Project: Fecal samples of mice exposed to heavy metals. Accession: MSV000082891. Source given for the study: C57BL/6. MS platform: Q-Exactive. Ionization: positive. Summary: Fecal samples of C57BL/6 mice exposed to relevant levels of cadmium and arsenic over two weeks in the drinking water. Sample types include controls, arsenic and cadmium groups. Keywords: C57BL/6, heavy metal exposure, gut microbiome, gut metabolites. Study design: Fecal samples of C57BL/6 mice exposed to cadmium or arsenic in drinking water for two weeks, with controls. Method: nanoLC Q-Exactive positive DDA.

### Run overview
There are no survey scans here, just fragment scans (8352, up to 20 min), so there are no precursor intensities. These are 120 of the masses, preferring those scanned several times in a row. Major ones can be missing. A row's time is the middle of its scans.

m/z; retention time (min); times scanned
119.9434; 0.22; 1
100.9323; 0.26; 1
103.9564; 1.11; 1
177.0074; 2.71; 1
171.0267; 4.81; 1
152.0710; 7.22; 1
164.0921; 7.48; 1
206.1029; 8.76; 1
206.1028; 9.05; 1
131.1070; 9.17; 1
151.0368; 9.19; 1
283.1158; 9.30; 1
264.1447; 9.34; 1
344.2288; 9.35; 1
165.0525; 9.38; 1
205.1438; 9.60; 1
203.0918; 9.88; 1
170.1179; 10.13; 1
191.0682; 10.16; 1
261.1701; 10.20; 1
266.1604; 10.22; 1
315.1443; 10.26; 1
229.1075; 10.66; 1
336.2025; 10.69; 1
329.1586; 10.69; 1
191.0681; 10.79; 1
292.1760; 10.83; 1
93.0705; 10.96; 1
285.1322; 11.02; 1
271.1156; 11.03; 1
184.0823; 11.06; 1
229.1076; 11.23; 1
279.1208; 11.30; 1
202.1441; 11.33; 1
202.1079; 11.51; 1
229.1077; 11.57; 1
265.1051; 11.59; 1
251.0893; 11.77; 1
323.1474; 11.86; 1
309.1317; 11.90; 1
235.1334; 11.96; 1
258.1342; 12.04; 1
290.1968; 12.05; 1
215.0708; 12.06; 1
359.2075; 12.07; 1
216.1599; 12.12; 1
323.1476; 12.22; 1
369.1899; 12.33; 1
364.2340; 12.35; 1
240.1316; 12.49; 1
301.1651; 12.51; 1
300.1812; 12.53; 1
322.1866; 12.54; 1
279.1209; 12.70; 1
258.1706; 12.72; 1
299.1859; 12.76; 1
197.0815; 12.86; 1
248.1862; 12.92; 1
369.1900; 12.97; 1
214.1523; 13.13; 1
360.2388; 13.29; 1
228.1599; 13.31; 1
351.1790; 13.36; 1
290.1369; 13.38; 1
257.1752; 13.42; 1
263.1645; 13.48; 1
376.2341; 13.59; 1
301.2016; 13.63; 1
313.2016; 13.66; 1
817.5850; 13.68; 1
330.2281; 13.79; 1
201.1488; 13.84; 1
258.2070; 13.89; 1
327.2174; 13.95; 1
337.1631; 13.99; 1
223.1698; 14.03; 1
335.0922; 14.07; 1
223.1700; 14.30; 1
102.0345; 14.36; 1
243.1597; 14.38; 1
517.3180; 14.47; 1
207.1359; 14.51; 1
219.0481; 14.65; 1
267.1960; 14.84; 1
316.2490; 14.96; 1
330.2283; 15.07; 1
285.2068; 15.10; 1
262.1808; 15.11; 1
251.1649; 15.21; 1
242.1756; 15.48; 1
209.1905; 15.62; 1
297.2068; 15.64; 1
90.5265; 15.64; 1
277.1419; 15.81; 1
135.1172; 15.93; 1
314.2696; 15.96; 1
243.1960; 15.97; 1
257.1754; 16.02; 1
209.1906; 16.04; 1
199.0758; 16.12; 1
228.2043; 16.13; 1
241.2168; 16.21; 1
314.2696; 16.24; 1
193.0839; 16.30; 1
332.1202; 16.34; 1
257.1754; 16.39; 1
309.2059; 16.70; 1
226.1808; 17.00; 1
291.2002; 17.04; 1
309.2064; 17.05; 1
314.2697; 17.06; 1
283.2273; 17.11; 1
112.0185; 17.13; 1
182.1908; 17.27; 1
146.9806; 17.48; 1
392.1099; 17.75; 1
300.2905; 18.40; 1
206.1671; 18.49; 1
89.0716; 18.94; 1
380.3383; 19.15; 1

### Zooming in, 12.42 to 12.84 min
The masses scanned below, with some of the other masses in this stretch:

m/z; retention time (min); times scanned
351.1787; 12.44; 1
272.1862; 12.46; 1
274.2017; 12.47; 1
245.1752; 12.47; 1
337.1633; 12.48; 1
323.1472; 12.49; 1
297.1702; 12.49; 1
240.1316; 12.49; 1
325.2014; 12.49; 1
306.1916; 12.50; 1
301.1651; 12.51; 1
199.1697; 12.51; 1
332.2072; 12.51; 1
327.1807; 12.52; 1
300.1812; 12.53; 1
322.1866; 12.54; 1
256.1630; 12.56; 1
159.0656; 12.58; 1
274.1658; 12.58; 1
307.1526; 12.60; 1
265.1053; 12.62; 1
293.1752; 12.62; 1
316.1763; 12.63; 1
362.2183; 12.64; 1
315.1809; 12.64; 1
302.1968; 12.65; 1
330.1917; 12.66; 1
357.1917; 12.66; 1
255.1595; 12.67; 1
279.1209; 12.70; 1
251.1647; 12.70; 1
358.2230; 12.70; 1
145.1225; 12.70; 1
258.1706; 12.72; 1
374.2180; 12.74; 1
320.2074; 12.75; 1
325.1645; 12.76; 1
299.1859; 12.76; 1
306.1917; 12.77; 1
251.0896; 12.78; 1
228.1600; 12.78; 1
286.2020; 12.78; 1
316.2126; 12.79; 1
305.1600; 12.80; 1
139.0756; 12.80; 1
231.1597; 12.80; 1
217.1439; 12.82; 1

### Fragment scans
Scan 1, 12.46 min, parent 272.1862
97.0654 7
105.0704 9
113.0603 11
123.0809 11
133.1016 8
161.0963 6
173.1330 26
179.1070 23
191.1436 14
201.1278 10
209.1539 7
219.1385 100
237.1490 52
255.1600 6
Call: The ion is C14H26NO4+. Confidence 1.00.
Fragment ions: 97.0654 C6H9O+; 105.0704 C8H9+; 113.0603 C6H9O2+; 133.1016 C10H13+; 161.0963 C11H13O+; 173.1330 C13H17+; 179.1070 C11H15O2+; 191.1436 C13H19O+; 201.1278 C14H17O+; 209.1539 C13H21O2+ (loss of CH5NO2); 219.1385 C14H19O2+ (loss of 2 H2O + NH3); 237.1490 C14H21O3+ (loss of H2O + NH3); 255.1600 C14H23O4+ (loss of NH3)

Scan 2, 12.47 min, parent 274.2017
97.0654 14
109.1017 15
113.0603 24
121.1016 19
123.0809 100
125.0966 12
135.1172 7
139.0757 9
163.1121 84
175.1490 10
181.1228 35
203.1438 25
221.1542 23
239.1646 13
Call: The ion is C14H28NO4+. Confidence 0.98.
Fragment ions: 97.0654 C6H9O+; 109.1017 C8H13+; 113.0603 C6H9O2+; 121.1016 C9H13+; 125.0966 C8H13O+; 135.1172 C10H15+; 139.0757 C8H11O2+; 163.1121 C11H15O+; 175.1490 C13H19+; 181.1228 C11H17O2+; 203.1438 C14H19O+; 221.1542 C14H21O2+ (loss of 2 H2O + NH3); 239.1646 C14H23O3+ (loss of H2O + NH3)

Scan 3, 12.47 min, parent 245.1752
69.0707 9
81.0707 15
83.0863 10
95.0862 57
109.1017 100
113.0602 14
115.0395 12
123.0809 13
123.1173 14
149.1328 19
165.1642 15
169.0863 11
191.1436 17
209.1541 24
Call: Likely formula C13H24O4 ([M+H]+, ion C13H25O4+). Confidence 0.85.
Fragment ions: 69.0707 C5H9+; 81.0707 C6H9+; 83.0863 C6H11+; 95.0862 C7H11+; 109.1017 C8H13+; 113.0602 C6H9O2+; 115.0395 C5H7O3+; 123.1173 C9H15+; 149.1328 C11H17+; 165.1642 C12H21+ (loss of CH4O4); 191.1436 C13H19O+ (loss of 3 H2O); 209.1541 C13H21O2+ (loss of 2 H2O)

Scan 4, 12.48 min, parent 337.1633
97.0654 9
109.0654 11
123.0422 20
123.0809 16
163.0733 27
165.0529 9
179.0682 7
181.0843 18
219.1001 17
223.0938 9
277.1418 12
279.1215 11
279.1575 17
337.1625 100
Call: Likely formula C16H26O6 ([M+Na]+, ion C16H26NaO6+). Confidence 0.77.
Fragment ions: 97.0654 C6H9O+; 109.0654 C7H9O+; 123.0422 C5H8NaO2+; 163.0733 C8H12NaO2+; 165.0529 C7H10NaO3+; 179.0682 C8H12NaO3+; 181.0843 C8H14NaO3+; 219.1001 C11H16NaO3+; 277.1418 C14H22NaO4+ (loss of C2H4O2); 279.1215 C13H20NaO5+ (loss of C3H6O); 279.1575 C14H24NaO4+ (loss of C2H2O2); 337.1625 precursor

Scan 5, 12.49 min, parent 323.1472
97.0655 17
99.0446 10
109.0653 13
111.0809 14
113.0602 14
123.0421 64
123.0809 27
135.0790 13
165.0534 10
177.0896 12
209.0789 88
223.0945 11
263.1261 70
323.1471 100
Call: Tentative composition C15H24NaO6+. Confidence 0.84.
Fragment ions: 97.0655 C6H9O+; 99.0446 C5H7O2+; 109.0653 C7H9O+; 111.0809 C7H11O+; 113.0602 C6H9O2+; 123.0421 C5H8NaO2+; 135.0790 C7H12NaO+; 165.0534 C7H10NaO3+; 177.0896 C9H14NaO2+; 209.0789 C9H14NaO4+; 223.0945 C10H16NaO4+; 263.1261 C13H20NaO4+ (loss of C2H4O2); 323.1471 precursor

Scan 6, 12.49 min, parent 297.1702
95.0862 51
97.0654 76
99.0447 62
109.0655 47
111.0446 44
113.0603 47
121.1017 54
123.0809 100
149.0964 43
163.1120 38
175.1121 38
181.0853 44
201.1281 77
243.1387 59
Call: The ion is C16H25O5+. Confidence 1.00.
Fragment ions: 95.0862 C7H11+; 97.0654 C6H9O+; 99.0447 C5H7O2+; 109.0655 C7H9O+; 111.0446 C6H7O2+; 113.0603 C6H9O2+; 121.1017 C9H13+; 149.0964 C10H13O+; 163.1120 C11H15O+; 175.1121 C12H15O+; 201.1281 C14H17O+; 243.1387 C16H19O2+ (loss of 3 H2O)

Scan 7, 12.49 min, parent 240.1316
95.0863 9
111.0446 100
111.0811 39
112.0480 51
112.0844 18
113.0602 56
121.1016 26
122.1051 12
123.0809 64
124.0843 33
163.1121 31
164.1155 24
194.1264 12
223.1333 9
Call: The ion is C13H19O4+. What was isolated is the M+1 isotope of that ion. Confidence 0.95.

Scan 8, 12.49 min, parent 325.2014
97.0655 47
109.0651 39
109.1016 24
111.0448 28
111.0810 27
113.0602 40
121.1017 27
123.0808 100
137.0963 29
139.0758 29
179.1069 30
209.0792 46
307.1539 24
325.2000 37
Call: Tentative composition C18H29O5+. Confidence 0.60.
Fragment ions: 97.0655 C6H9O+; 109.0651 C7H9O+; 109.1016 C8H13+; 111.0448 C6H7O2+; 111.0810 C7H11O+; 113.0602 C6H9O2+; 121.1017 C9H13+; 137.0963 C9H13O+; 139.0758 C8H11O2+; 179.1069 C11H15O2+; 325.2000 precursor

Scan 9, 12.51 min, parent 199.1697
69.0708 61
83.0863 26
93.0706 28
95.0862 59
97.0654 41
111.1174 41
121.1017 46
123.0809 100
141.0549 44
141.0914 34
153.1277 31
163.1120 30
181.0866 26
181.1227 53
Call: Likely formula C12H22O2 ([M+H]+, ion C12H23O2+). Confidence 0.94.
Fragment ions: 69.0708 C5H9+; 83.0863 C6H11+; 93.0706 C7H9+; 95.0862 C7H11+; 97.0654 C6H9O+; 111.1174 C8H15+ (loss of C4H8O2); 121.1017 C9H13+; 141.0914 C8H13O2+ (loss of C4H10); 153.1277 C10H17O+ (loss of C2H6O)

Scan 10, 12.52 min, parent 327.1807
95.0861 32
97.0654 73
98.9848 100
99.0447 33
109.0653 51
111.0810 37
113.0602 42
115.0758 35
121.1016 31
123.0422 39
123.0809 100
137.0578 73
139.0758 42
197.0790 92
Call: Tentative composition C17H27O6+. Another ion of the same compound would help confirm this. Confidence 0.73.
Fragment ions: 95.0861 C7H11+; 97.0654 C6H9O+; 99.0447 C5H7O2+; 109.0653 C7H9O+; 111.0810 C7H11O+; 113.0602 C6H9O2+; 115.0758 C6H11O2+; 121.1016 C9H13+; 139.0758 C8H11O2+

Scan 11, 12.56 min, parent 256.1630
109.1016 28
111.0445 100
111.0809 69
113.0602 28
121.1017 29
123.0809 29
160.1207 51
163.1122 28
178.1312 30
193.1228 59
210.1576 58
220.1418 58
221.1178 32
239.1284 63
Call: Likely formula C14H22O4 ([M+H]+, ion C14H23O4+). What was isolated is the M+1 isotope of that ion. Confidence 0.78.

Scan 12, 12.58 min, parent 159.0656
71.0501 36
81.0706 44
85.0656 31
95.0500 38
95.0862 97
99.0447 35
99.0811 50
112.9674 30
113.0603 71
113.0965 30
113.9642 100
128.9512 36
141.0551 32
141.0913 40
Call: Likely formula C7H10O4 ([M+H]+, ion C7H11O4+).

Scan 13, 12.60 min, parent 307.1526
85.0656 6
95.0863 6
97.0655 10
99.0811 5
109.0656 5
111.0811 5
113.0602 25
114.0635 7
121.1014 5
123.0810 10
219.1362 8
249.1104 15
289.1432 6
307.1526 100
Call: Likely formula C15H24O5 ([M+Na]+, ion C15H24NaO5+). Confidence 0.87.
Fragment ions: 85.0656 C5H9O+; 95.0863 C7H11+; 97.0655 C6H9O+; 99.0811 C6H11O+; 109.0656 C7H9O+; 111.0811 C7H11O+; 113.0602 C6H9O2+; 121.1014 C9H13+; 219.1362 C12H20NaO2+ (loss of C3H4O3); 249.1104 C12H18NaO4+ (loss of C3H6O); 289.1432 C15H22NaO4+ (loss of H2O); 307.1526 precursor

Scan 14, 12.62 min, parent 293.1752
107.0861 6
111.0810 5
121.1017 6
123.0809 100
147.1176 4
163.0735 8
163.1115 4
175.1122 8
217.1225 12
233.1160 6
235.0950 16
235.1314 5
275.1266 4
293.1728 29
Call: Tentative composition C17H25O4+. Confidence 0.88.
Fragment ions: 107.0861 C8H11+; 111.0810 C7H11O+; 121.1017 C9H13+; 147.1176 C11H15+; 175.1122 C12H15O+; 217.1225 C14H17O2+ (loss of C3H8O2)

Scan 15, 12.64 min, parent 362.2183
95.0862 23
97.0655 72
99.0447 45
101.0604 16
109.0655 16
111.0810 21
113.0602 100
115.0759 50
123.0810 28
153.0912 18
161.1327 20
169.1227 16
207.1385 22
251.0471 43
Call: Tentative composition C17H32NO7+. Confidence 0.80.
Chance of each structure for C17H28O7 [M+NH4]+: Monic acid A, CC(=CC(=O)O)CC1OCC(CC2OC2C(C)C(C)O)C(O)C1O, p=0.29; CC(=CC(=O)O)C(O)C1OCC(CC=CC(C)C(C)O)C(O)C1O, p=0.11; C=C(C)C(O)(C1COC(C)(C)O1)C(OC(C)=O)C1COC(C)(C)O1, p=0.04; other, p=0.56
Fragment ions: 95.0862 C7H11+; 97.0655 C6H9O+; 99.0447 C5H7O2+; 101.0604 C5H9O2+; 109.0655 C7H9O+; 111.0810 C7H11O+; 113.0602 C6H9O2+; 115.0759 C6H11O2+; 153.0912 C9H13O2+; 161.1327 C12H17+; 169.1227 C10H17O2+

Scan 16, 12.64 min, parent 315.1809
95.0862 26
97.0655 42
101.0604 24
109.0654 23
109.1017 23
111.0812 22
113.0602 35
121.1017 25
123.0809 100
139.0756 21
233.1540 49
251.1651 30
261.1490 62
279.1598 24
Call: Tentative composition C16H27O6+. Confidence 0.65.
Fragment ions: 95.0862 C7H11+; 97.0655 C6H9O+; 101.0604 C5H9O2+; 109.0654 C7H9O+; 109.1017 C8H13+; 111.0812 C7H11O+; 113.0602 C6H9O2+; 121.1017 C9H13+; 139.0756 C8H11O2+; 233.1540 C15H21O2+; 251.1651 C15H23O3+ (loss of CH2O2 + H2O); 261.1490 C16H21O3+ (loss of 3 H2O); 279.1598 C16H23O4+ (loss of 2 H2O)

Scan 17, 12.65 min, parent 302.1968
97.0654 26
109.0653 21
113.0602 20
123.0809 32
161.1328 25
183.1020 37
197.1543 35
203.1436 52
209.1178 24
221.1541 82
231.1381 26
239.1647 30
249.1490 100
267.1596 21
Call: Likely formula C15H24O5 ([M+NH4]+, ion C15H28NO5+). Confidence 0.90.
Fragment ions: 97.0654 C6H9O+; 109.0653 C7H9O+; 113.0602 C6H9O2+; 161.1328 C12H17+; 183.1020 C10H15O3+; 197.1543 C12H21O2+; 203.1436 C14H19O+; 209.1178 C12H17O3+; 221.1541 C14H21O2+; 239.1647 C14H23O3+ (loss of CH5NO2); 249.1490 C15H21O3+ (loss of 2 H2O + NH3); 267.1596 C15H23O4+ (loss of H2O + NH3)

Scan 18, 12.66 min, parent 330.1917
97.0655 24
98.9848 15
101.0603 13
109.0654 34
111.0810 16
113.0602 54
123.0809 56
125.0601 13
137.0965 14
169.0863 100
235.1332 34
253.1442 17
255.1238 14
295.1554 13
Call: Likely formula C16H24O6 ([M+NH4]+, ion C16H28NO6+). Confidence 0.96.
Fragment ions: 97.0655 C6H9O+; 101.0603 C5H9O2+; 109.0654 C7H9O+; 111.0810 C7H11O+; 113.0602 C6H9O2+; 125.0601 C7H9O2+; 137.0965 C9H13O+; 169.0863 C9H13O3+; 235.1332 C14H19O3+; 253.1442 C14H21O4+ (loss of C2H7NO2); 255.1238 C13H19O5+ (loss of C3H9NO); 295.1554 C16H23O5+ (loss of H2O + NH3)

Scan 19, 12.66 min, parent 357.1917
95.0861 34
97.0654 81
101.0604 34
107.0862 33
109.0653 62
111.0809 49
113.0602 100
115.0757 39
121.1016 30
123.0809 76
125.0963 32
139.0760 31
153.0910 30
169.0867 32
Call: Tentative composition C18H29O7+. Another ion of the same compound would help confirm this. Confidence 0.80.
Fragment ions: 95.0861 C7H11+; 97.0654 C6H9O+; 101.0604 C5H9O2+; 107.0862 C8H11+; 109.0653 C7H9O+; 111.0809 C7H11O+; 113.0602 C6H9O2+; 115.0757 C6H11O2+; 121.1016 C9H13+; 125.0963 C8H13O+; 139.0760 C8H11O2+; 153.0910 C9H13O2+; 169.0867 C9H13O3+

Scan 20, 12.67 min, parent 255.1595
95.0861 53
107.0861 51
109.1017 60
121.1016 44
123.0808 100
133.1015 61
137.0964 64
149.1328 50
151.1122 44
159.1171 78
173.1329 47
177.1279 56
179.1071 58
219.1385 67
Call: Level 3: related to the [M+H-H2O]+ ion of Dihydroartemisinin, CC1CCC2C(C)C(O)OC3OC4(C)CCC1C32OO4, with -C (-12.0000 Da). Ion formula C14H23O4+. The scaffold is a hypothesis.
Fragment ions: 95.0861 C7H11+; 107.0861 C8H11+; 109.1017 C8H13+; 121.1016 C9H13+; 133.1015 C10H13+; 137.0964 C9H13O+; 149.1328 C11H17+; 151.1122 C10H15O+; 159.1171 C12H15+; 173.1329 C13H17+; 177.1279 C12H17O+ (loss of C2H6O3); 179.1071 C11H15O2+ (loss of C3H8O2); 219.1385 C14H19O2+ (loss of 2 H2O)

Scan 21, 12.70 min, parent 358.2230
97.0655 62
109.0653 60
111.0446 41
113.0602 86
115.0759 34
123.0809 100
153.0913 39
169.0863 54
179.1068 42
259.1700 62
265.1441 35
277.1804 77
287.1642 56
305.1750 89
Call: Likely formula C18H28O6 ([M+NH4]+, ion C18H32NO6+). Confidence 0.96.
Fragment ions: 97.0655 C6H9O+; 109.0653 C7H9O+; 111.0446 C6H7O2+; 113.0602 C6H9O2+; 115.0759 C6H11O2+; 153.0913 C9H13O2+; 169.0863 C9H13O3+; 179.1068 C11H15O2+; 259.1700 C17H23O2+; 265.1441 C15H21O4+; 277.1804 C17H25O3+; 305.1750 C18H25O4+ (loss of 2 H2O + NH3)

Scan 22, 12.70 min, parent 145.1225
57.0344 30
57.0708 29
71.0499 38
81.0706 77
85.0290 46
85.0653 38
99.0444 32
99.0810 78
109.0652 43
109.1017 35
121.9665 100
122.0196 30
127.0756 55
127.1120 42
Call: Likely formula C8H16O2 ([M+H]+, ion C8H17O2+). Confidence 0.98.
Fragment ions: 57.0344 C3H5O+ (loss of C5H12O); 57.0708 C4H9+ (loss of C4H8O2); 71.0499 C4H7O+ (loss of C4H10O); 81.0706 C6H9+; 85.0653 C5H9O+ (loss of C3H8O); 99.0810 C6H11O+ (loss of C2H6O); 109.1017 C8H13+ (loss of 2 H2O); 127.1120 C8H15O+ (loss of H2O)

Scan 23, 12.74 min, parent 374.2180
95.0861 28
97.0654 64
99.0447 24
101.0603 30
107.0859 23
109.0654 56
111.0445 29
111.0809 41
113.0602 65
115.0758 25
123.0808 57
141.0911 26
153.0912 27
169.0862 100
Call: The ion is C18H32NO7+. Confidence 0.93.
Fragment ions: 95.0861 C7H11+; 97.0654 C6H9O+; 99.0447 C5H7O2+; 101.0603 C5H9O2+; 107.0859 C8H11+; 109.0654 C7H9O+; 111.0445 C6H7O2+; 111.0809 C7H11O+; 113.0602 C6H9O2+; 115.0758 C6H11O2+; 141.0911 C8H13O2+; 153.0912 C9H13O2+; 169.0862 C9H13O3+

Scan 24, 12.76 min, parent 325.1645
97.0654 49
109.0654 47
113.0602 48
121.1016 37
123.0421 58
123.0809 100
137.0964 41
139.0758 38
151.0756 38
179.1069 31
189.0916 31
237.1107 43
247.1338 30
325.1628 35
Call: Tentative composition C15H26NaO6+. Another ion of the same compound would help confirm this. Confidence 0.76.
Fragment ions: 97.0654 C6H9O+; 109.0654 C7H9O+; 113.0602 C6H9O2+; 121.1016 C9H13+; 123.0421 C5H8NaO2+; 137.0964 C9H13O+; 139.0758 C8H11O2+; 151.0756 C9H11O2+; 179.1069 C11H15O2+; 189.0916 C12H13O2+; 237.1107 C11H18NaO4+ (loss of C4H8O2); 247.1338 C15H19O3+; 325.1628 precursor

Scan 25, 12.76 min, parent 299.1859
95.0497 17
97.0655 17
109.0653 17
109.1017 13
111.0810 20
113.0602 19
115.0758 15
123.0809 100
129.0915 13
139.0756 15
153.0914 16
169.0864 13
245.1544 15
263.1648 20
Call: The ion is C16H27O5+. Confidence 0.93.
Fragment ions: 95.0497 C6H7O+; 97.0655 C6H9O+; 109.0653 C7H9O+; 109.1017 C8H13+; 111.0810 C7H11O+; 113.0602 C6H9O2+; 115.0758 C6H11O2+; 129.0915 C7H13O2+; 139.0756 C8H11O2+; 153.0914 C9H13O2+; 169.0864 C9H13O3+; 245.1544 C16H21O2+ (loss of 3 H2O); 263.1648 C16H23O3+ (loss of 2 H2O)

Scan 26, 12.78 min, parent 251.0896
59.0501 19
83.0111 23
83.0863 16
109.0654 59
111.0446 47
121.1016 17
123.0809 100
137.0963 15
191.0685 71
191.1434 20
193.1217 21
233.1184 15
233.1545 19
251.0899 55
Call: Likely formula C11H16O5 ([M+Na]+, ion C11H16NaO5+). Confidence 0.91.
Fragment ions: 59.0501 C3H7O+; 83.0111 C2H4NaO2+; 83.0863 C6H11+; 109.0654 C7H9O+; 111.0446 C6H7O2+; 121.1016 C9H13+; 137.0963 C9H13O+; 191.0685 C9H12NaO3+ (loss of C2H4O2); 251.0899 precursor

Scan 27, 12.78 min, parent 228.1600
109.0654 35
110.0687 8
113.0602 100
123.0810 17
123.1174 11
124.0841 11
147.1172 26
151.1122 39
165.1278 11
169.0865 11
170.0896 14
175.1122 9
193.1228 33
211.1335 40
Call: The ion is C12H22NO3+. Confidence 1.00.
Fragment ions: 109.0654 C7H9O+; 113.0602 C6H9O2+; 123.1174 C9H15+; 147.1172 C11H15+; 151.1122 C10H15O+ (loss of C2H7NO2); 165.1278 C11H17O+ (loss of CH5NO2); 169.0865 C9H13O3+ (loss of C3H9N); 175.1122 C12H15O+ (loss of 2 H2O + NH3); 193.1228 C12H17O2+ (loss of H2O + NH3); 211.1335 C12H19O3+ (loss of NH3)

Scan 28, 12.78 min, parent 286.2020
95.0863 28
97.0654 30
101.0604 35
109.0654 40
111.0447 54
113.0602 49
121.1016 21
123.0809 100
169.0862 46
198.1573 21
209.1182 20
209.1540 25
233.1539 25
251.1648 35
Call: Likely formula C15H24O4 ([M+NH4]+, ion C15H28NO4+). Confidence 0.92.
Fragment ions: 95.0863 C7H11+; 97.0654 C6H9O+; 101.0604 C5H9O2+; 109.0654 C7H9O+; 111.0447 C6H7O2+; 113.0602 C6H9O2+; 121.1016 C9H13+; 169.0862 C9H13O3+; 209.1182 C12H17O3+; 209.1540 C13H21O2+ (loss of C2H7NO2); 233.1539 C15H21O2+ (loss of 2 H2O + NH3); 251.1648 C15H23O3+ (loss of H2O + NH3)

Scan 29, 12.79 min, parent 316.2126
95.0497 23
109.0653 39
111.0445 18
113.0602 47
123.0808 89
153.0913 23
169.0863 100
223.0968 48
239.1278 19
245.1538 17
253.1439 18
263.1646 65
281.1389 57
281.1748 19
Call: Likely formula C16H26O5 ([M+NH4]+, ion C16H30NO5+). Confidence 0.85.
Fragment ions: 95.0497 C6H7O+; 109.0653 C7H9O+; 111.0445 C6H7O2+; 113.0602 C6H9O2+; 153.0913 C9H13O2+; 169.0863 C9H13O3+; 253.1439 C14H21O4+; 263.1646 C16H23O3+ (loss of 2 H2O + NH3)

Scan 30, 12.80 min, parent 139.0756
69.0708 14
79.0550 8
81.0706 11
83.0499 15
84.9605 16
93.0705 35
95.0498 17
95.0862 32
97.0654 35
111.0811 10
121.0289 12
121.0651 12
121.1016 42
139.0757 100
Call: Likely formula C8H10O2 ([M+H]+, ion C8H11O2+). Confidence 0.96.
Fragment ions: 69.0708 C5H9+ (loss of C3H2O2); 79.0550 C6H7+ (loss of C2H4O2); 81.0706 C6H9+ (loss of C2H2O2); 83.0499 C5H7O+ (loss of C3H4O); 93.0705 C7H9+ (loss of CH2O2); 95.0498 C6H7O+ (loss of C2H4O); 95.0862 C7H11+ (loss of CO2); 97.0654 C6H9O+ (loss of C2H2O); 111.0811 C7H11O+ (loss of CO); 121.0651 C8H9O+ (loss of H2O); 139.0757 precursor

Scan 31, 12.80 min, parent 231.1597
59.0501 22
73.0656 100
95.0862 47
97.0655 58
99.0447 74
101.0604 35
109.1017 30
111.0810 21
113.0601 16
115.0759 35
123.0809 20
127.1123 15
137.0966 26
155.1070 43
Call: Likely formula C12H22O4 ([M+H]+, ion C12H23O4+). Confidence 0.89.
Fragment ions: 59.0501 C3H7O+; 73.0656 C4H9O+; 95.0862 C7H11+; 97.0655 C6H9O+; 99.0447 C5H7O2+; 101.0604 C5H9O2+; 109.1017 C8H13+; 111.0810 C7H11O+; 113.0601 C6H9O2+; 115.0759 C6H11O2+; 127.1123 C8H15O+; 137.0966 C9H13O+; 155.1070 C9H15O2+ (loss of C3H8O2)

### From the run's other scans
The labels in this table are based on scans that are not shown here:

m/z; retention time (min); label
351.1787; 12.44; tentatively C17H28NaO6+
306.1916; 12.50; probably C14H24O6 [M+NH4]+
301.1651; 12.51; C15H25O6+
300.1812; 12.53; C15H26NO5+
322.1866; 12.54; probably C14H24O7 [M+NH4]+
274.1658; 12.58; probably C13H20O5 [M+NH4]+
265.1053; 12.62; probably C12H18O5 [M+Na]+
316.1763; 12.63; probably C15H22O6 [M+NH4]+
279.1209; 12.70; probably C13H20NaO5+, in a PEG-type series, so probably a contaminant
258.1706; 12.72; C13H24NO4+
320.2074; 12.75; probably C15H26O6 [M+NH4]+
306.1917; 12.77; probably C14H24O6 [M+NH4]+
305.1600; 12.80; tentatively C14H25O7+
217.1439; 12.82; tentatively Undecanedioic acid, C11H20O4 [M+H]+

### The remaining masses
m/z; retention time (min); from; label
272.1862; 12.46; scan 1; C14H26NO4+
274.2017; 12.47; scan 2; C14H28NO4+
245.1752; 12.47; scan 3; probably C13H24O4 [M+H]+
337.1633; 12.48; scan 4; probably C16H26O6 [M+Na]+
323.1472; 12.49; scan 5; tentatively C15H24NaO6+, in a PEG-type series, so probably a contaminant
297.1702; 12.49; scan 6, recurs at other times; C16H25O5+ (perhaps background, or a peak's tail)
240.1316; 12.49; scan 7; perhaps an isotope peak of C13H19O4+
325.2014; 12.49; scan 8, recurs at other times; tentatively C18H29O5+ (perhaps background, or a peak's tail)
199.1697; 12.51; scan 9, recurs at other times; probably C12H22O2 [M+H]+ (perhaps background, or a peak's tail)
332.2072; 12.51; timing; probably [M+NH4]+ of the molecule that gives 337.1633 (C16H26O6)
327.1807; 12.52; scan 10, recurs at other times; tentatively C17H27O6+ (perhaps background, or a peak's tail)
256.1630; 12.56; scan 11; perhaps an isotope peak of C14H23O4+
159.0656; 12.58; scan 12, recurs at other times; probably C7H10O4 [M+H]+ (perhaps background, or a peak's tail)
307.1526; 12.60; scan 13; probably C15H24O5 [M+Na]+
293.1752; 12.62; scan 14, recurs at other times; tentatively C17H25O4+ (perhaps background, or a peak's tail)
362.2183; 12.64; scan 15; tentatively C17H32NO7+
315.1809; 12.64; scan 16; tentatively C16H27O6+
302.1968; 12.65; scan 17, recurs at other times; probably C15H24O5 [M+NH4]+ (perhaps background, or a peak's tail)
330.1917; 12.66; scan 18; probably C16H24O6 [M+NH4]+
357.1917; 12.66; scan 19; tentatively C18H29O7+
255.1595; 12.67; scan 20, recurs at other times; C14H23O4+ (perhaps background, or a peak's tail)
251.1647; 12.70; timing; probably [M+H-H2O]+ of the molecule that gives 286.2020 (C15H24O4)
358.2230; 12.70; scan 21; probably C18H28O6 [M+NH4]+
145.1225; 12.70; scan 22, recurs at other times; probably C8H16O2 [M+H]+ (perhaps background, or a peak's tail)
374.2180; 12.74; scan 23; C18H32NO7+
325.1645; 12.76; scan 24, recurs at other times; tentatively C15H26NaO6+ (perhaps background, or a peak's tail)
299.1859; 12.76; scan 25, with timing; probably [M+H]+ of the molecule that gives 316.2126 (C16H26O5)
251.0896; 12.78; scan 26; probably C11H16O5 [M+Na]+
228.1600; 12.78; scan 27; C12H22NO3+
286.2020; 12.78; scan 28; probably C15H24O4 [M+NH4]+
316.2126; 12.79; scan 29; probably C16H26O5 [M+NH4]+
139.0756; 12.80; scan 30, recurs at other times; probably C8H10O2 [M+H]+ (perhaps background, or a peak's tail)
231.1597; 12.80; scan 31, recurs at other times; probably C12H22O4 [M+H]+ (perhaps background, or a peak's tail)

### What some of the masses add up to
- At 12.48 min, 2 masses probably come from one molecule, C16H26O6: 337.1633 [M+Na]+ and 332.2072 [M+NH4]+.
- At 12.78 min, 2 masses probably come from one molecule, C15H24O4: 286.2020 [M+NH4]+ and 251.1647 [M+H-H2O]+.
- At 12.79 min, 2 masses probably come from one molecule, C16H26O5: 316.2126 [M+NH4]+ and 299.1859 [M+H]+.